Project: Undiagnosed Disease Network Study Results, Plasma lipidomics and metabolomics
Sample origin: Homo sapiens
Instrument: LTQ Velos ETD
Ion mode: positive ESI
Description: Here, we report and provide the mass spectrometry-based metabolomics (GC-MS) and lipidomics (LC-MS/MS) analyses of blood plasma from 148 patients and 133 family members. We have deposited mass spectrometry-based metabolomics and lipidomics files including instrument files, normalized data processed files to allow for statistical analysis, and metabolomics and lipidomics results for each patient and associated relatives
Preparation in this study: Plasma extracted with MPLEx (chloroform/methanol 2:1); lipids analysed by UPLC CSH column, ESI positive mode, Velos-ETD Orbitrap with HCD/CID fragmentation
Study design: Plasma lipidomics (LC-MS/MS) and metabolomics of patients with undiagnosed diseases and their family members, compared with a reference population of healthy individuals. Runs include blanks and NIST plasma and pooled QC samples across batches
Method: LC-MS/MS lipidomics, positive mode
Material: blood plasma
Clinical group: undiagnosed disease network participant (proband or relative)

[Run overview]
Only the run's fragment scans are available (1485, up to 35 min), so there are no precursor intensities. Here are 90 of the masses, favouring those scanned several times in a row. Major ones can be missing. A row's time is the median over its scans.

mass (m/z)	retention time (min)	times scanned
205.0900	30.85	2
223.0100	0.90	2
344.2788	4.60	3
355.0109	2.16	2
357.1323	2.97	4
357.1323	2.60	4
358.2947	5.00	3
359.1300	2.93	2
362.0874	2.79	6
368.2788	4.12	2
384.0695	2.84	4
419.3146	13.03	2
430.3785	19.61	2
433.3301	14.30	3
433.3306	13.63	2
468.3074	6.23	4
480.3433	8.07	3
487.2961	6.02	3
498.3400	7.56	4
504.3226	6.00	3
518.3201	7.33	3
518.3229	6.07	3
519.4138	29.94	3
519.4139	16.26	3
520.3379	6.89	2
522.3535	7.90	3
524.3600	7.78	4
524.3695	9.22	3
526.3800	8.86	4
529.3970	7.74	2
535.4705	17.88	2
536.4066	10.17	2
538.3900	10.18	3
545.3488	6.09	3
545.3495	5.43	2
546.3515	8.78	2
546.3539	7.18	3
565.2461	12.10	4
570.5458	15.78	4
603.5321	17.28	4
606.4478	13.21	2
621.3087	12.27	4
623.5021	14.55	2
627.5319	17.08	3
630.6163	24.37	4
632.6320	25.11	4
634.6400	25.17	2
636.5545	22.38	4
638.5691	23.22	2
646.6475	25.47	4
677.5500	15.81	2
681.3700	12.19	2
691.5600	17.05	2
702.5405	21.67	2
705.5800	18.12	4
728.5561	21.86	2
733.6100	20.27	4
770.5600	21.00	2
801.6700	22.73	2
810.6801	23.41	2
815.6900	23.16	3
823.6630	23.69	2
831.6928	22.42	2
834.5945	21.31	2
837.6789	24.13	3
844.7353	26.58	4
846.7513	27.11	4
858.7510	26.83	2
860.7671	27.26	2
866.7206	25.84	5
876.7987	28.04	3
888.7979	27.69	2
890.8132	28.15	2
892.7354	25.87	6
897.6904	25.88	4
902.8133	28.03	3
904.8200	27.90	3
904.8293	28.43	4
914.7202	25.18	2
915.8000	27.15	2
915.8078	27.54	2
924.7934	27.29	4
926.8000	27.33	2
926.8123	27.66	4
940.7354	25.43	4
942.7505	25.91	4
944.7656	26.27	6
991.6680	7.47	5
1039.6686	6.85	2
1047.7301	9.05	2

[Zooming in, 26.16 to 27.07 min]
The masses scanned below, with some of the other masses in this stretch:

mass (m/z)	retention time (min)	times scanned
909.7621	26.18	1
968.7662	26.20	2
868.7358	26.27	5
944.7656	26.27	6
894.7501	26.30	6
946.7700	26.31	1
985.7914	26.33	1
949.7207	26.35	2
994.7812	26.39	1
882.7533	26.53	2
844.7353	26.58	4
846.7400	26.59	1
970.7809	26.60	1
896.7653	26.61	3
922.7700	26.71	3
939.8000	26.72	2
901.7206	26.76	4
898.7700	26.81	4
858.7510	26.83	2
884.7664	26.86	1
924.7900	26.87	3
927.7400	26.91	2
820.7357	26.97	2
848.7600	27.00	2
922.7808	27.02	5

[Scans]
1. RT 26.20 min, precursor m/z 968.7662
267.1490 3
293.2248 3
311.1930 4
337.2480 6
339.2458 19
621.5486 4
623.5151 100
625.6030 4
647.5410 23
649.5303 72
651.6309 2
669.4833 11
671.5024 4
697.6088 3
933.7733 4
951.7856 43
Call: Ion formula probably C63H102NO6+.
Assigned peaks: 623.5151: C45H67O+; 647.5410: C44H71O3+; 649.5303: C47H69O+

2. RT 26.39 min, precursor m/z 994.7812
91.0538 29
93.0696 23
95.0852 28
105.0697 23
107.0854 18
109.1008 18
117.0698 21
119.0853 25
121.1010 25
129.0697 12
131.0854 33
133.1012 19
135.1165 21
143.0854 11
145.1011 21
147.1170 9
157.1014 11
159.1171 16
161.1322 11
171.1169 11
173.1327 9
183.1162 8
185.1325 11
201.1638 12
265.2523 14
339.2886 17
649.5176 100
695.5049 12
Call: triacylglycerol; TG 62:13; C65H100O6; [M+NH4]+.
Assigned peaks: 91.0538: C7H7+; 93.0696: C7H9+; 95.0852: C7H11+; 105.0697: C8H9+; 107.0854: C8H11+; 109.1008: C8H13+; 117.0698: C9H9+; 119.0853: C9H11+; 121.1010: C9H13+; 129.0697: C10H9+; 131.0854: C10H11+; 133.1012: C10H13+; 135.1165: C10H15+; 143.0854: C11H11+; 145.1011: C11H13+; 147.1170: C11H15+; 157.1014: C12H13+; 159.1171: C12H15+; 161.1322: C12H17+; 171.1169: C13H15+; 173.1327: C13H17+; 183.1162: C14H15+; 185.1325: C14H17+; 201.1638: C15H21+; 265.2523: C18H33O+; 339.2886: C21H39O3+; 649.5176: C43H69O4+; 695.5049: C47H67O4+

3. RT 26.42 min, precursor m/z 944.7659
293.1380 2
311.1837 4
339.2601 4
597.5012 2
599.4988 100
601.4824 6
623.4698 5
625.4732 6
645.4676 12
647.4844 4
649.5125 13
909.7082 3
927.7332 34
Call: Ion formula probably C61H102NO6+. This scan alone may not settle the call.

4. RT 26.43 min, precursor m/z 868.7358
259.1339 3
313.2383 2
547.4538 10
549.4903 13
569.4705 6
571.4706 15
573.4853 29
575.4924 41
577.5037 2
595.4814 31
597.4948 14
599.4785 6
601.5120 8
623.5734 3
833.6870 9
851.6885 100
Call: Ion formula C55H98NO6+; adduct and structure open.
Assigned peaks: 571.4706: C37H63O4+; 573.4853: C37H65O4+; 575.4924: C36H65NO4+•; 595.4814: C35H65NO6+•

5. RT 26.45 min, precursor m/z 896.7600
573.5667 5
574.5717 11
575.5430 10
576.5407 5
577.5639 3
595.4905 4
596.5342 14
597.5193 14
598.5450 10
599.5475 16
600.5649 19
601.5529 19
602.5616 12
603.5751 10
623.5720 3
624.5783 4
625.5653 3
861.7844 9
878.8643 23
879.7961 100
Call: Ion formula probably C57H100NO6+. What was isolated is the M+2 isotope of that ion.

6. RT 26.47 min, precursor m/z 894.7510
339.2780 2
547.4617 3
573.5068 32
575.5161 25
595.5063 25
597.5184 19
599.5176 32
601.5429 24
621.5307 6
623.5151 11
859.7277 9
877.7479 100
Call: Ion formula probably C57H100NO6+.
Assigned peaks: 573.5068: C34H69O6+; 575.5161: C41H67O+; 595.5063: C40H67O3+; 623.5151: C37H69NO6+•; 877.7479: C57H99NO5+•

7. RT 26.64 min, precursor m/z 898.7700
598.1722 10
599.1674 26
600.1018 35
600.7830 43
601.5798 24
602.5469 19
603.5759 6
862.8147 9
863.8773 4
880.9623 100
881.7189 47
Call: Ion formula probably C57H102NO6+. What was isolated is the M+2 isotope of that ion.

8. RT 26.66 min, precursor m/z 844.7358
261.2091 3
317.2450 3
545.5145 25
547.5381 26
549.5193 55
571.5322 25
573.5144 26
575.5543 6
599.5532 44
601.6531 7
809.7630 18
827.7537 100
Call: Ion formula probably C53H98NO6+.

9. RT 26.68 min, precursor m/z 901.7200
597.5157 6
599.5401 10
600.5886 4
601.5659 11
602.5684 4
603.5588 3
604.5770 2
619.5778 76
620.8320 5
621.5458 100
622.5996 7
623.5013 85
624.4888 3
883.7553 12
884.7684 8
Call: Likely formula C57H98O6 ([M+Na]+, ion C57H98NaO6+). This scan alone may not settle the call.

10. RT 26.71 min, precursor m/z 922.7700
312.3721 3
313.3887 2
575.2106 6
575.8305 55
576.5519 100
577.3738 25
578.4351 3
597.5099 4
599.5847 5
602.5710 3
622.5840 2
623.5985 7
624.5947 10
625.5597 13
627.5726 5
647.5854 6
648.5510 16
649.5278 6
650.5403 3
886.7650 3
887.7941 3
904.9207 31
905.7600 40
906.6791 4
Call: Ion formula probably C59H102NO6+. What was isolated is the M+2 isotope of that ion.

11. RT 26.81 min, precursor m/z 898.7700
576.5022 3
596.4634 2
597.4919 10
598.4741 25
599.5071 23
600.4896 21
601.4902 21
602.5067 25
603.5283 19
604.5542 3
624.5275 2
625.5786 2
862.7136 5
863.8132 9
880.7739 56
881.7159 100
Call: Ion formula probably C57H102NO6+. What was isolated is the M+2 isotope of that ion.

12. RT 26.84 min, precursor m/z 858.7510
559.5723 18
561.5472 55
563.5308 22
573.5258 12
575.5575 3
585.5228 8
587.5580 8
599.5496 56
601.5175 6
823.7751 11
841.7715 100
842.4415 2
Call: Ion formula probably C54H100NO6+.

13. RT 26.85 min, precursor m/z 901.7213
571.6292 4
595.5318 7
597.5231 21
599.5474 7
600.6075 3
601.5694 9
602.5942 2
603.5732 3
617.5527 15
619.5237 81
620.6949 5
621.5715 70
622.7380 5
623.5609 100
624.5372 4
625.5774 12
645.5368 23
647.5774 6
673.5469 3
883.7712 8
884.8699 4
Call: Likely formula C57H98O6 ([M+Na]+, ion C57H98NaO6+). This scan alone may not settle the call.
Assigned peaks: 595.5318: C37H71O5+; 617.5527: C40H73O4+; 619.5237: C37H72NaO5+; 625.5774: C39H77O5+; 647.5774: C45H75O2+

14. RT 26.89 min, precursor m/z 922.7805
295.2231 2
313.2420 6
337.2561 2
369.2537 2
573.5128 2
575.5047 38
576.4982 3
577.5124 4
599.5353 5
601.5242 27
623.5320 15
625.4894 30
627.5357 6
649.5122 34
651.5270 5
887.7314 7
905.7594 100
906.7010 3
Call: Ion formula C59H104NO6+; adduct and structure open. Class: Glycerolipids.
Assigned peaks: 575.5047: C37H67O4+; 627.5357: C41H71O4+; 905.7594: C59H101O6+

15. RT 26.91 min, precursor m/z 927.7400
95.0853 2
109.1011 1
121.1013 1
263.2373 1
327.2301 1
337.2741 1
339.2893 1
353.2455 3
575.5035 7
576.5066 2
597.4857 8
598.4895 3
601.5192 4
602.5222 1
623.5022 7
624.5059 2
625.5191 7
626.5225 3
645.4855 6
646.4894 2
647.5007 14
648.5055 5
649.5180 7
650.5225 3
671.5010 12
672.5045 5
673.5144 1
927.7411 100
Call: Likely formula C59H100O6 ([M+Na]+, ion C59H100NaO6+).
Assigned peaks: 95.0853: C7H11+; 109.1011: C8H13+; 121.1013: C9H13+; 263.2373: C18H31O+; 337.2741: C21H37O3+; 339.2893: C21H39O3+; 671.5010: C43H68NaO4+; 673.5144: C43H70NaO4+; 927.7411: C59H100NaO6+ precursor

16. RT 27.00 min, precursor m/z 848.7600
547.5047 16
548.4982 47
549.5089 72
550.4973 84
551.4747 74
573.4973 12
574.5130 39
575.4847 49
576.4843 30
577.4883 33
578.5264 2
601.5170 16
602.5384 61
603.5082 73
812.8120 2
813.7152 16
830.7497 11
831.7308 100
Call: Ion formula probably C53H100NO6+. What was isolated is the M+2 isotope of that ion.

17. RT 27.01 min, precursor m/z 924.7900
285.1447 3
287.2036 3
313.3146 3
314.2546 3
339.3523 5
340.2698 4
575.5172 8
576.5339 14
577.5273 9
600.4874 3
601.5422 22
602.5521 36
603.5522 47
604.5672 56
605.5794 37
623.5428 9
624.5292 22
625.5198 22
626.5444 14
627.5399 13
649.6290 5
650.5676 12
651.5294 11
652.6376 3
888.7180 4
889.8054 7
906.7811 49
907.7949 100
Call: Ion formula probably C59H104NO6+. What was isolated is the M+2 isotope of that ion.

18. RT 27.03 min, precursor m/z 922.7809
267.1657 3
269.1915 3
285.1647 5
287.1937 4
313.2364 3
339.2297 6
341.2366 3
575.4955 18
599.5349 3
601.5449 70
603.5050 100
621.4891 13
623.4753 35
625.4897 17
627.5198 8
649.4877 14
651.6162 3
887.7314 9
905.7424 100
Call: Ion formula probably C59H104NO6+.

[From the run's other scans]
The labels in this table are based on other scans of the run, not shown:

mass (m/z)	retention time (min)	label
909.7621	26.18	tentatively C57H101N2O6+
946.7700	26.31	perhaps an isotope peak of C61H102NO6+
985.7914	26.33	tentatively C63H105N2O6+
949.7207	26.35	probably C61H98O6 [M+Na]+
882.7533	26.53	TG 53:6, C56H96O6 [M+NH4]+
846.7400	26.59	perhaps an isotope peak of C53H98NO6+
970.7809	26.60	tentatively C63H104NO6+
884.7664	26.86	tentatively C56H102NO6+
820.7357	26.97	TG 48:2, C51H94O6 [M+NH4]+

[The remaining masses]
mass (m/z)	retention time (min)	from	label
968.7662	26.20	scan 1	tentatively C63H102NO6+
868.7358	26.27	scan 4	C55H98NO6+
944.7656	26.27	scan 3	tentatively C61H102NO6+
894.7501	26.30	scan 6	tentatively C57H100NO6+
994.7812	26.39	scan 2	TG 62:13, C65H100O6 [M+NH4]+
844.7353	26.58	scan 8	tentatively C53H98NO6+
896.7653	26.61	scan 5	perhaps an isotope peak of C57H100NO6+
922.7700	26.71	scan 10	perhaps an isotope peak of C59H102NO6+
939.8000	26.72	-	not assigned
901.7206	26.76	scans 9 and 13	probably C57H98O6 [M+Na]+
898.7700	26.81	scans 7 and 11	perhaps an isotope peak of C57H102NO6+
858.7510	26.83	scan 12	tentatively C54H100NO6+
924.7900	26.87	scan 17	perhaps an isotope peak of C59H104NO6+
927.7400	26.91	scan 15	probably C59H100O6 [M+Na]+
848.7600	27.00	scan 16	perhaps an isotope peak of C53H100NO6+
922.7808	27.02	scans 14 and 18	C59H104NO6+